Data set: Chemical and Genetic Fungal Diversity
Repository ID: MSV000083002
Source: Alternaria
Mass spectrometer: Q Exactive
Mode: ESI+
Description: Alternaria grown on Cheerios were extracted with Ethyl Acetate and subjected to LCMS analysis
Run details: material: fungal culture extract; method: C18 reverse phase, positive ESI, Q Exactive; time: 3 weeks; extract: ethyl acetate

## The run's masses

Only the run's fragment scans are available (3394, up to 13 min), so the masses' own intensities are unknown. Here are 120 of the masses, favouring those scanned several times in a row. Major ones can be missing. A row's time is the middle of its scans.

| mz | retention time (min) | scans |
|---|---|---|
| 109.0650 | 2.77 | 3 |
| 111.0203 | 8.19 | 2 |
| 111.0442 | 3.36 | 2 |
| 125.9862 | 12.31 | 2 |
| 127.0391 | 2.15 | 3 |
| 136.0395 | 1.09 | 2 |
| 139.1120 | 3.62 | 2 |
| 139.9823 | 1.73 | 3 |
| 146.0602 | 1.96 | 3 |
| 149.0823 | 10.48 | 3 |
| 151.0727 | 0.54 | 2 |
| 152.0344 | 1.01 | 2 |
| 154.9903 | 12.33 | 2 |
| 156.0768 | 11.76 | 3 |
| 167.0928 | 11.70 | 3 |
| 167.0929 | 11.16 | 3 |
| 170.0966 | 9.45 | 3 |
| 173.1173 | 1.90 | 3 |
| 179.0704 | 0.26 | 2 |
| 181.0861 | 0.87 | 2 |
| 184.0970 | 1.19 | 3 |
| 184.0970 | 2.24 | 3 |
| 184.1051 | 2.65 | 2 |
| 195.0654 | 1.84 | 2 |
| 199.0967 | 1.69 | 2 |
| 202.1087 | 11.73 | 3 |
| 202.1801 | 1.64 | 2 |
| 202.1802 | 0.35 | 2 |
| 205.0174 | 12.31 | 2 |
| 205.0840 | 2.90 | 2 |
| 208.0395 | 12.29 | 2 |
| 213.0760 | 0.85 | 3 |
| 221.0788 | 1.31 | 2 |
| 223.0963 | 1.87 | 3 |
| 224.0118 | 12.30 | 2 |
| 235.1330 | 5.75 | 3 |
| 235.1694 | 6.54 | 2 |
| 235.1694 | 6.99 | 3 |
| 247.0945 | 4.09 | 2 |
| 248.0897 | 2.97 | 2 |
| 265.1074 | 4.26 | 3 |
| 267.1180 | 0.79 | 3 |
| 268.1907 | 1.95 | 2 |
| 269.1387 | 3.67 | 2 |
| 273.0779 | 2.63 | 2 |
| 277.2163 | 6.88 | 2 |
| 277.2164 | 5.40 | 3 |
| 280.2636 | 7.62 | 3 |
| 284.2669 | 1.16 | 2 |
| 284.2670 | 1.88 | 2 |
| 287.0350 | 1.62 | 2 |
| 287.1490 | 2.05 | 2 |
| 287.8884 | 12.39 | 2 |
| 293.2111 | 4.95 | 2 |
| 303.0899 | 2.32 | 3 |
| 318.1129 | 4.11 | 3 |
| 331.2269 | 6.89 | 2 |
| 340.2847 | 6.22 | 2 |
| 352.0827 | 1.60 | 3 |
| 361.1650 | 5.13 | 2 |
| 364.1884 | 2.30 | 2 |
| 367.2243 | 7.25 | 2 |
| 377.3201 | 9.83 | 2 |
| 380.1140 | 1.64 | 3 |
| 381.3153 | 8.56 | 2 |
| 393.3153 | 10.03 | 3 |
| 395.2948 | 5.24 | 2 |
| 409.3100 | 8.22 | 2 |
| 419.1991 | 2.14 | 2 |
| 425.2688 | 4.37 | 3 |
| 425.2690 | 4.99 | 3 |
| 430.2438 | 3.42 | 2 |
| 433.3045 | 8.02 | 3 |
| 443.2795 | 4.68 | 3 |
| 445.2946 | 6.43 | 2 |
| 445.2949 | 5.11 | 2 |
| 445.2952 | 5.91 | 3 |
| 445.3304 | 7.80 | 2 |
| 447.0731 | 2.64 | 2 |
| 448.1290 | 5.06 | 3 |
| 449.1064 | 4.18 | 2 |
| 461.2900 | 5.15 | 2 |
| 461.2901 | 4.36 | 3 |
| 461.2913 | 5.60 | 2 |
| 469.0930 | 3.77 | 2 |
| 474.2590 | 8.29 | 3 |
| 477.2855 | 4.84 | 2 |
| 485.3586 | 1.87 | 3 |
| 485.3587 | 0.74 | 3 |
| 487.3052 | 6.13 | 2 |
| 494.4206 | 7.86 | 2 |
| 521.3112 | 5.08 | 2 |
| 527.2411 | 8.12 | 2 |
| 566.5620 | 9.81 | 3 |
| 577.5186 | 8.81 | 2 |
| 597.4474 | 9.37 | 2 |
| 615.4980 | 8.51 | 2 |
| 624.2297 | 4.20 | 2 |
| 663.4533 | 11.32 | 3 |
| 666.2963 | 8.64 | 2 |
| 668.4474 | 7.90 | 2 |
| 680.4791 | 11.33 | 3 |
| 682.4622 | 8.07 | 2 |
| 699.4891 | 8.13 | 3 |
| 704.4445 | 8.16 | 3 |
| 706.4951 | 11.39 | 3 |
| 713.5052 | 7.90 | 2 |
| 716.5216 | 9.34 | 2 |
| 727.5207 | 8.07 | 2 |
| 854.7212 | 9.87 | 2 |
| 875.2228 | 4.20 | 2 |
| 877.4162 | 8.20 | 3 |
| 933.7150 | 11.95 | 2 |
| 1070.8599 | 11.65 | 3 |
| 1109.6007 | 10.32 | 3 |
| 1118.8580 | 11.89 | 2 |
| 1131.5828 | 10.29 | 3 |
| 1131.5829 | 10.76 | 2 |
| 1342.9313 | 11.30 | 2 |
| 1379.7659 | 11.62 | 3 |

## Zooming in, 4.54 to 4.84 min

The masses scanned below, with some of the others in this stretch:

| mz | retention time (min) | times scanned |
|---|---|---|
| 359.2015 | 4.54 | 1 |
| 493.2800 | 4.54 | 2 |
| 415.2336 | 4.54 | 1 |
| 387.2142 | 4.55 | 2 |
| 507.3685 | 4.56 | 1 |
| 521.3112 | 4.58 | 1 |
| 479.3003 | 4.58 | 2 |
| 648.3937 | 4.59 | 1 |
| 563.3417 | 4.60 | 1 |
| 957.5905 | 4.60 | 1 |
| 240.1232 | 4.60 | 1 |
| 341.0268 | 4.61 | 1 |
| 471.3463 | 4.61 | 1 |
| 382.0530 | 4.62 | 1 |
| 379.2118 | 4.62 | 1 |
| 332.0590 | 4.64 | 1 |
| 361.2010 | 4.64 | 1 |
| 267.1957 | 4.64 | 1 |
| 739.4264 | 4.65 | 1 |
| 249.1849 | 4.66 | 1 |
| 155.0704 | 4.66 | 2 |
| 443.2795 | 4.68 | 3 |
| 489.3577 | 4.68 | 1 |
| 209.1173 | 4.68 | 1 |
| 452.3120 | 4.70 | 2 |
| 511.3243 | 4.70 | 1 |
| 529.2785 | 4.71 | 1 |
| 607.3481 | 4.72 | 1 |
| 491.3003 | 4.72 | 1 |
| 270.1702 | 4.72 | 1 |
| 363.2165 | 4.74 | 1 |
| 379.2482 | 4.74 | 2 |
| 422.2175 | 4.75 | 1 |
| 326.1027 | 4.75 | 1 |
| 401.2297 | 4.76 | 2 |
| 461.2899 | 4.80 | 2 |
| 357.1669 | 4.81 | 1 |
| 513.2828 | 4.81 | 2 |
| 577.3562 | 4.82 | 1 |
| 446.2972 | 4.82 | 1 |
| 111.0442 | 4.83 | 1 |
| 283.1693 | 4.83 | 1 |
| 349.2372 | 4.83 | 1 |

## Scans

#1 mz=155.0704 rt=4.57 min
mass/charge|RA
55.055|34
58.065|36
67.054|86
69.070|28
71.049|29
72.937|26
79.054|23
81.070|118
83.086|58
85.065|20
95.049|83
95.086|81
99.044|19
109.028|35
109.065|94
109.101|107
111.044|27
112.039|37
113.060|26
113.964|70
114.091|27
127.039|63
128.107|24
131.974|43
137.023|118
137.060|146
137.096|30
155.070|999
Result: Ion C8H11O3+, likely [M+H]+ of C8H10O3; structure open. (p = 0.74).
Peak assignments: 55.055 = C4H7+; 67.054 = C5H7+ (C3H4O3 lost); 69.070 = C5H9+ (C3H2O3 lost); 71.049 = C4H7O+ (C4H4O2 lost); 79.054 = C6H7+ (C2H4O3 lost); 81.070 = C6H9+ (C2H2O3 lost); 83.086 = C6H11+ (C2O3 lost); 85.065 = C5H9O+ (C3H2O2 lost); 95.049 = C6H7O+ (C2H4O2 lost); 99.044 = C5H7O2+ (C3H4O lost); 109.028 = C6H5O2+ (C2H6O lost); 109.065 = C7H9O+ (CH2O2 lost); 111.044 = C6H7O2+ (C2H4O lost); 113.060 = C6H9O2+ (C2H2O lost); 127.039 = C6H7O3+ (C2H4 lost); 137.060 = C8H9O2+ (H2O lost); 155.070 = C8H11O3+ (precursor)

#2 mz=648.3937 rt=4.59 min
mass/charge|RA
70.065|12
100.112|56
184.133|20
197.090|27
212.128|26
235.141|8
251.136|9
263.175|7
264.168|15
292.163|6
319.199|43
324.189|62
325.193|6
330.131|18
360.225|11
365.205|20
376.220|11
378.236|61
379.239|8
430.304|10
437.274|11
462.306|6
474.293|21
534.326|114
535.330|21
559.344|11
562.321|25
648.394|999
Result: Ion C31H55N5NaO8+, likely [M+Na]+ of C31H55N5O8; structure open. (p = 0.98). Likely class: Peptidomimetics.
Peak assignments: 70.065 = C4H8N+; 100.112 = C6H14N+; 184.133 = C10H18NO2+; 197.090 = C7H14N2NaO3+; 212.128 = C11H18NO3+; 235.141 = C11H20N2NaO2+; 251.136 = C11H20N2NaO3+; 263.175 = C15H23N2O2+; 264.168 = C12H23N3NaO2+; 292.163 = C13H23N3NaO3+; 319.199 = C16H28N2NaO3+; 324.189 = C14H27N3NaO4+; 330.131 = C16H21NNaO5+; 365.205 = C17H30N2NaO5+; 378.236 = C18H33N3NaO4+; 437.274 = C20H38N4NaO5+; 534.326 = C25H45N5NaO6+; 562.321 = C26H45N5NaO7+ (C5H10O lost); 648.394 = C31H55N5NaO8+ (precursor)

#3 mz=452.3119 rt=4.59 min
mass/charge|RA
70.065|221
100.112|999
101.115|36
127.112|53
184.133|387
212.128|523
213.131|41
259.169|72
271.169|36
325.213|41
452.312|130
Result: Ion C24H42N3O5+, likely [M+H]+ of C24H41N3O5; structure open. (p = 0.80). Likely class: Peptidomimetics.
Peak assignments: 70.065 = C4H8N+; 100.112 = C6H14N+; 127.112 = C8H15O+; 184.133 = C10H18NO2+; 212.128 = C11H18NO3+; 259.169 = C17H23O2+; 325.213 = C17H29N2O4+; 452.312 = C24H42N3O5+ (precursor)

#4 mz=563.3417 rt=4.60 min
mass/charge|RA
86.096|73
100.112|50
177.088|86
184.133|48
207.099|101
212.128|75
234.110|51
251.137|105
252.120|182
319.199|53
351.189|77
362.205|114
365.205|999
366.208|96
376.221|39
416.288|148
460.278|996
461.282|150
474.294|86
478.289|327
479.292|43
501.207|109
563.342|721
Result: Ion C27H48N4NaO7+, likely [M+Na]+ of C27H48N4O7; structure open. (p = 0.81).
Peak assignments: 86.096 = C5H12N+; 100.112 = C6H14N+; 177.088 = C9H14NaO2+; 184.133 = C10H18NO2+; 207.099 = C10H16NaO3+; 212.128 = C11H18NO3+; 234.110 = C11H17NNaO3+; 251.137 = C11H20N2NaO3+; 252.120 = C11H19NNaO4+; 319.199 = C16H28N2NaO3+; 362.205 = C17H29N3NaO4+; 365.205 = C17H30N2NaO5+; 416.288 = C22H39N3NaO3+; 460.278 = C23H39N3NaO5+; 474.294 = C24H41N3NaO5+ (C3H7NO2 lost); 478.289 = C23H41N3NaO6+ (C4H7NO lost); 563.342 = C27H48N4NaO7+ (precursor)

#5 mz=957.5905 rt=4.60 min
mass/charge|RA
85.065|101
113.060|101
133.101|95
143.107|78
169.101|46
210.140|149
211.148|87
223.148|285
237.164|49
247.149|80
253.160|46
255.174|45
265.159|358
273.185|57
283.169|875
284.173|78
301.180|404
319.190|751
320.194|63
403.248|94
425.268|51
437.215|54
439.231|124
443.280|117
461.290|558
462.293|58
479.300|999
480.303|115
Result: Tentative composition C54H85O14+. Another ion of the same compound would help confirm this. (p = 0.75).
Peak assignments: 85.065 = C5H9O+; 113.060 = C6H9O2+; 133.101 = C10H13+; 143.107 = C8H15O2+; 169.101 = C13H13+; 210.140 = C16H18+•; 211.148 = C16H19+; 223.148 = C17H19+; 237.164 = C18H21+; 247.149 = C19H19+; 253.160 = C18H21O+; 255.174 = C18H23O+; 265.159 = C19H21O+; 273.185 = C18H25O2+; 283.169 = C19H23O2+; 301.180 = C19H25O3+; 319.190 = C19H27O4+; 403.248 = C24H35O5+; 425.268 = C27H37O4+; 443.280 = C27H39O5+; 461.290 = C27H41O6+; 479.300 = C27H43O7+

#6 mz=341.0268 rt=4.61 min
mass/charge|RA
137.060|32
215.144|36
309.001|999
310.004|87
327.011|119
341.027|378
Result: Ion C15H10NaO8+, likely [M+Na]+ of C15H10O8; structure open. (p = 0.99).
Peak assignments: 327.011 = C14H8NaO8+ (CH2 lost); 341.027 = C15H10NaO8+ (precursor)
Chance of each structure for C15H10O8 [M+Na]+: 24% Lateropyrone, COC(=O)c1oc(=O)c2c(O)c3c(=O)cc(C)oc3cc2c1O; 15% 4-O-Carbomethoxylamellicolic anhydride, COC(=O)c1c(O)c2c3c(c(O)cc(O)c3c1C)C(=O)OC2=O; 61% not listed

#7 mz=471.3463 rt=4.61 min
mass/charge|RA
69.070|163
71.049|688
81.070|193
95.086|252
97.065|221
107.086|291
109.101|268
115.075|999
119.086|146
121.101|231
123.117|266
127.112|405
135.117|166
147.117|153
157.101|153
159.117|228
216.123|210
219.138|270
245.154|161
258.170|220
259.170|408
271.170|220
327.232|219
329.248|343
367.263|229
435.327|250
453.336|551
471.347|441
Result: The ion is C30H47O4+. (p = 1.00).
Peak assignments: 69.070 = C5H9+; 71.049 = C4H7O+; 81.070 = C6H9+; 95.086 = C7H11+; 97.065 = C6H9O+; 107.086 = C8H11+; 109.101 = C8H13+; 115.075 = C6H11O2+; 119.086 = C9H11+; 121.101 = C9H13+; 123.117 = C9H15+; 127.112 = C8H15O+; 135.117 = C10H15+; 147.117 = C11H15+; 157.101 = C12H13+; 159.117 = C12H15+; 219.138 = C14H19O2+; 245.154 = C16H21O2+; 259.170 = C17H23O2+; 271.170 = C18H23O2+; 327.232 = C22H31O2+; 329.248 = C22H33O2+; 367.263 = C25H35O2+; 435.327 = C30H43O2+ (2 H2O lost); 453.336 = C30H45O3+ (H2O lost); 471.347 = C30H47O4+ (precursor)

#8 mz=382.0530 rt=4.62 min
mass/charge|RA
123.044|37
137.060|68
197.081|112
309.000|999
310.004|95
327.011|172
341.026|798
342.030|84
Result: The ion is C17H13NNaO8+. Another ion of the same compound would help confirm this. (p = 0.91).
Peak assignments: 137.060 = C8H9O2+; 327.011 = C14H8NaO8+ (C3H5N lost); 341.026 = C15H10NaO8+ (C2H3N lost)

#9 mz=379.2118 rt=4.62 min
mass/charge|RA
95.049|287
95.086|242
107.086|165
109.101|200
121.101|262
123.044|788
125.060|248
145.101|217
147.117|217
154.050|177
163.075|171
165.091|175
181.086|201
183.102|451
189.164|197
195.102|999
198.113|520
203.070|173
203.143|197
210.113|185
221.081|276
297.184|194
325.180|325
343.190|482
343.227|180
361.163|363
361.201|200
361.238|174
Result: Ion C21H31O6+, likely [M+H]+ of C21H30O6; structure open. (p = 0.76).
Peak assignments: 95.049 = C6H7O+; 95.086 = C7H11+; 107.086 = C8H11+; 109.101 = C8H13+; 121.101 = C9H13+; 123.044 = C7H7O2+; 125.060 = C7H9O2+; 145.101 = C11H13+; 147.117 = C11H15+; 163.075 = C10H11O2+; 165.091 = C10H13O2+; 181.086 = C10H13O3+; 183.102 = C10H15O3+; 189.164 = C14H21+; 195.102 = C11H15O3+; 203.070 = C12H11O3+; 203.143 = C14H19O+; 221.081 = C12H13O4+; 297.184 = C20H25O2+; 325.180 = C21H25O3+ (3 H2O lost); 343.190 = C21H27O4+ (2 H2O lost); 361.201 = C21H29O5+ (H2O lost)

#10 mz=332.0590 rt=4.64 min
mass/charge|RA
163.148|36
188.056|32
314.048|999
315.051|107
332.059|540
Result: Level 4: C16H13NO5S | [M+H]+.
Peak assignments: 314.048 = C16H12NO4S+ (H2O lost); 332.059 = C16H14NO5S+ (precursor)

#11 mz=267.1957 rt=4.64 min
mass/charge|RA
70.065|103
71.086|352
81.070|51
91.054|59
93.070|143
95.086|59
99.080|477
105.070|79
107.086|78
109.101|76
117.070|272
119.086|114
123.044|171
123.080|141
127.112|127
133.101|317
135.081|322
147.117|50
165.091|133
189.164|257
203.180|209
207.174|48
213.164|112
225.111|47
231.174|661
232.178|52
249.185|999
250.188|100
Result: Neutral losses: H2O to 249.185, 2 H2O to 231.174, 3 H2O to 213.164, CH2O2 + H2O to 203.180. Low-mass fragments fit 135.081 C9H11O+, 133.101 C10H13+, 127.112 C8H15O+, 123.080 C8H11O+, 123.044 C7H7O2+, 119.086 C9H11+, 109.101 C8H13+, 107.086 C8H11+, 105.070 C8H9+, 99.080 C6H11O+, 95.086 C7H11+, 93.070 C7H9+, 91.054 C7H7+, 81.070 C6H9+, 71.086 C5H11+. No formula scored well. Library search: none.

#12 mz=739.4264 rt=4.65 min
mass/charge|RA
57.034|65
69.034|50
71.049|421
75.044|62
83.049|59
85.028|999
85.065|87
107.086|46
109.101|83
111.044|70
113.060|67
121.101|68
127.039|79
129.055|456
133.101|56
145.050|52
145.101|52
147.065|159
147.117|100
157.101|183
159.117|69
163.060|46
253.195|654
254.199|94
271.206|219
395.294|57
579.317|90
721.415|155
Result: Tentatively CC1OC(OC2C(OC3CCC4(C)C(=CCC5C4CCC4(C)C5CC5OC6(CCC(CO)CO6)C(C)C54)C3)OC(CO)C(O)C2O)C(O)C(O)C1O or a related isomer (C39H62O13, [M+H]+). (p = 0.52). Likely class: Steroids and steroid derivatives.
Peak assignments: 57.034 = C3H5O+; 69.034 = C4H5O+; 71.049 = C4H7O+; 75.044 = C3H7O2+; 83.049 = C5H7O+; 85.028 = C4H5O2+; 85.065 = C5H9O+; 107.086 = C8H11+; 109.101 = C8H13+; 111.044 = C6H7O2+; 113.060 = C6H9O2+; 121.101 = C9H13+; 127.039 = C6H7O3+; 129.055 = C6H9O3+; 133.101 = C10H13+; 145.050 = C6H9O4+; 145.101 = C11H13+; 147.065 = C6H11O4+; 147.117 = C11H15+; 157.101 = C12H13+; 159.117 = C12H15+; 163.060 = C6H11O5+; 253.195 = C19H25+; 271.206 = C19H27O+; 395.294 = C27H39O2+; 579.317 = C31H47O10+; 721.415 = C39H61O12+ (H2O lost)

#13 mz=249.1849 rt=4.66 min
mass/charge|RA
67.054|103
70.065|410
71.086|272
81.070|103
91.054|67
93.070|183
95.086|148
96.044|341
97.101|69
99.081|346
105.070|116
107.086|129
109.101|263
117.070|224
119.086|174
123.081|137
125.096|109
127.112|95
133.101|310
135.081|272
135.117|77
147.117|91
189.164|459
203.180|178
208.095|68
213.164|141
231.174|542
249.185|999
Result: Neutral losses: H2O to 231.174, 2 H2O to 213.164, CH2O2 to 203.180, C2H4O2 to 189.164. Low-mass fragments fit 147.117 C11H15+, 135.117 C10H15+, 135.081 C9H11O+, 133.101 C10H13+, 127.112 C8H15O+, 125.096 C8H13O+, 123.081 C8H11O+, 119.086 C9H11+, 117.070 C9H9+, 109.101 C8H13+, 107.086 C8H11+, 105.070 C8H9+, 99.081 C6H11O+, 97.101 C7H13+, 95.086 C7H11+, 93.070 C7H9+, 91.054 C7H7+, 81.070 C6H9+, 71.086 C5H11+, 70.065 C4H8N+, 67.054 C5H7+. Commonly read as 70.065 (proline immonium), though other structures fit. No formula scored well. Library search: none.

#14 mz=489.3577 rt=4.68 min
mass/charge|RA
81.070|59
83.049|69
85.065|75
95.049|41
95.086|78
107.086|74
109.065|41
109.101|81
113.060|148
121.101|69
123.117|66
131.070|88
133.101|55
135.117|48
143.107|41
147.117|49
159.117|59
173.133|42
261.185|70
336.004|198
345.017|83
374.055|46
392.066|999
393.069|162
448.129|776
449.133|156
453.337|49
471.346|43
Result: Tentative composition C30H49O5+. Much of the strong signal is not assigned to this ion.

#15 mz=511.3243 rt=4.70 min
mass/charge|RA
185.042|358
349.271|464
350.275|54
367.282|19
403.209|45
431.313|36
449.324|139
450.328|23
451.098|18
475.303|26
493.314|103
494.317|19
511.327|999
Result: Ion C26H48NaO8+, likely [M+Na]+ of C26H48O8; structure open. (p = 0.94).
Peak assignments: 185.042 = C6H10NaO5+; 349.271 = C20H38NaO3+; 367.282 = C20H40NaO4+; 431.313 = C25H44NaO4+ (CH4O4 lost); 449.324 = C25H46NaO5+ (CH2O3 lost); 493.314 = C26H46NaO7+ (H2O lost); 511.327 = C26H48NaO8+ (precursor)

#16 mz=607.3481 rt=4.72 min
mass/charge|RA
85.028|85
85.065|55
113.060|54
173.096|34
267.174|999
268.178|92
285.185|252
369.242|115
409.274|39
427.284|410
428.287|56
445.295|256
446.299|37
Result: Ion C33H51O10+, likely [M+H]+ of C33H50O10; structure open. (p = 0.88). Likely class: Steroids and steroid derivatives.
Peak assignments: 85.028 = C4H5O2+; 85.065 = C5H9O+; 113.060 = C6H9O2+; 267.174 = C19H23O+; 285.185 = C19H25O2+; 369.242 = C24H33O3+; 427.284 = C27H39O4+; 445.295 = C27H41O5+

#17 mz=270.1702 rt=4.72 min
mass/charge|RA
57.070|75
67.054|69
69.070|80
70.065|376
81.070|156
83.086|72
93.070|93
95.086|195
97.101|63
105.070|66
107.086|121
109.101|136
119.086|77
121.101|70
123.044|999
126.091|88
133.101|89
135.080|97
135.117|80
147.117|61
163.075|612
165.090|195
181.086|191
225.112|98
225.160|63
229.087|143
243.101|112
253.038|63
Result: The ion is C14H24NO4+. (p = 0.97).
Peak assignments: 57.070 = C4H9+; 67.054 = C5H7+; 69.070 = C5H9+; 81.070 = C6H9+; 83.086 = C6H11+; 93.070 = C7H9+; 95.086 = C7H11+; 97.101 = C7H13+; 105.070 = C8H9+; 107.086 = C8H11+; 109.101 = C8H13+; 119.086 = C9H11+; 121.101 = C9H13+; 123.044 = C7H7O2+; 133.101 = C10H13+; 135.080 = C9H11O+; 135.117 = C10H15+; 147.117 = C11H15+; 181.086 = C10H13O3+ (C4H11NO lost); 225.112 = C12H17O4+ (C2H7N lost)

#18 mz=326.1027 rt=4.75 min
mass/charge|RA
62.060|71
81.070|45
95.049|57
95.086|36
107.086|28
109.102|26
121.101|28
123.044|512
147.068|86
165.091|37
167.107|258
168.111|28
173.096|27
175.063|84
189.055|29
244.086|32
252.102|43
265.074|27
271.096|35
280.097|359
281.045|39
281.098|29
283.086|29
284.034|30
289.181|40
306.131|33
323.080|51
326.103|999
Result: [M+H]+ of C18H15NO5; best candidate, uncertain: Avenanthramide O, O=C(C=CC=Cc1ccc(O)cc1)Nc1ccc(O)cc1C(=O)O. This scan alone may not settle the call. (p = 0.62).
Peak assignments: 62.060 = C2H8NO+; 81.070 = C6H9+; 95.049 = C6H7O+; 107.086 = C8H11+; 123.044 = C7H7O2+; 147.068 = C9H9NO+•; 173.096 = C12H13O+; 175.063 = C10H9NO2+•; 189.055 = C11H9O3+; 252.102 = C16H14NO2+ (C2H2O3 lost); 271.096 = C16H15O4+ (C2HNO lost); 280.097 = C17H14NO3+ (CH2O2 lost); 281.045 = C16H9O5+ (C2H7N lost); 326.103 = C18H16NO5+ (precursor)
Chance of each structure for C18H15NO5 [M+H]+: 62% Avenanthramide O, O=C(C=CC=Cc1ccc(O)cc1)Nc1ccc(O)cc1C(=O)O; 38% not listed

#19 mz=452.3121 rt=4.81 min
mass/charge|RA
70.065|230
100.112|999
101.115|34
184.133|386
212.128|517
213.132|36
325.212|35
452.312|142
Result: Ion C24H42N3O5+, likely [M+H]+ of C24H41N3O5; structure open. (p = 0.81). Likely class: Peptidomimetics.
Peak assignments: 70.065 = C4H8N+; 100.112 = C6H14N+; 184.133 = C10H18NO2+; 212.128 = C11H18NO3+; 452.312 = C24H42N3O5+ (precursor)

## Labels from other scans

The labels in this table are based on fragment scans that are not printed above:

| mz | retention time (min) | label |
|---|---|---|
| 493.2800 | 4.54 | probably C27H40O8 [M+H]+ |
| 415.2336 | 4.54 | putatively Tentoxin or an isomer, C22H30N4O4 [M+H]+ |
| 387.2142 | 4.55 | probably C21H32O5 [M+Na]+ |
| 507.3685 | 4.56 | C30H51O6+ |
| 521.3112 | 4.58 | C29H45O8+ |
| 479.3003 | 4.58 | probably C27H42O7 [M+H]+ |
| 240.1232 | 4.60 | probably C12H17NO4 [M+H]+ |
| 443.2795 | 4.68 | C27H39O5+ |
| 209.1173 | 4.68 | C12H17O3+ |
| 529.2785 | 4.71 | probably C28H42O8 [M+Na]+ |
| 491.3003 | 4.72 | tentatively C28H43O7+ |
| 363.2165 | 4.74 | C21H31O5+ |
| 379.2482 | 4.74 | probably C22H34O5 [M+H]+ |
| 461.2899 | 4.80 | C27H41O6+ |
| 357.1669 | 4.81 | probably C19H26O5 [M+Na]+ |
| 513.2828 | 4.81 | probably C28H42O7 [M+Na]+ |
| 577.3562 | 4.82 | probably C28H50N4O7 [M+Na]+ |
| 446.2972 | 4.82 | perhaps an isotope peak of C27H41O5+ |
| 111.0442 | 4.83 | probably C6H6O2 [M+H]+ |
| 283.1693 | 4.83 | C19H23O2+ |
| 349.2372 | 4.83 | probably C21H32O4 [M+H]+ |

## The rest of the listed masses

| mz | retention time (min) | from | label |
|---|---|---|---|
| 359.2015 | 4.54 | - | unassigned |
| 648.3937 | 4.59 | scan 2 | probably C31H55N5O8 [M+Na]+ |
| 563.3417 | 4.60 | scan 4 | probably C27H48N4O7 [M+Na]+ |
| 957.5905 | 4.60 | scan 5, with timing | probably [2M+H]+ of the molecule that gives 479.3003 (C27H42O7) |
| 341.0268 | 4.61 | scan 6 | probably C15H10O8 [M+Na]+ |
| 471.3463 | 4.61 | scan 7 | C30H47O4+ |
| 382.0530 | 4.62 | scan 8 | probably C17H13NNaO8+ |
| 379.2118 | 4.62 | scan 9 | probably C21H30O6 [M+H]+ |
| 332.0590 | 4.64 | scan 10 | probably C16H13NO5S [M+H]+ |
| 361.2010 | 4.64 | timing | probably [M+H-H2O]+ of the molecule that gives 379.2118 (C21H30O6) |
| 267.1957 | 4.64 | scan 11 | unassigned |
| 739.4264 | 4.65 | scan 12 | tentatively CC1OC(OC2C(OC3CCC4(C)C(=CCC5C4CCC4(C)C5CC5OC6(CCC(CO)CO6)C(C)C54)C3)OC(CO)C(O)C2O)C(O)C(O)C1O or an isomer, C39H62O13 [M+H]+ |
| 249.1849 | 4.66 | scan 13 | unassigned |
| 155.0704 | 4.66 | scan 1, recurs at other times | probably C8H10O3 [M+H]+ (perhaps background, or a peak's tail) |
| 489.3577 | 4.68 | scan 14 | tentatively C30H49O5+ (the spectrum may be mixed) |
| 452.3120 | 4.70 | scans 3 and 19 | probably C24H41N3O5 [M+H]+ |
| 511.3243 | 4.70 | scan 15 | probably C26H48O8 [M+Na]+ |
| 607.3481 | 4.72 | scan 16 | probably C33H50O10 [M+H]+ |
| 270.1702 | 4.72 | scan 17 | C14H24NO4+ |
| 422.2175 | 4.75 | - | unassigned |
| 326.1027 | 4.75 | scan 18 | tentatively Avenanthramide O, C18H15NO5 [M+H]+ |
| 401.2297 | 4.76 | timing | probably [M+Na]+ of the molecule that gives 379.2482 (C22H34O5) |

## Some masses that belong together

- At 4.58 min, 2 masses probably come from one molecule, C27H42O7: 479.3003 [M+H]+ and 957.5905 [2M+H]+.
- At 4.62 min, 2 masses probably come from one molecule, C21H30O6: 379.2118 [M+H]+ and 361.2010 [M+H-H2O]+.
- At 4.74 min, 2 masses probably come from one molecule, C22H34O5: 379.2482 [M+H]+ and 401.2297 [M+Na]+.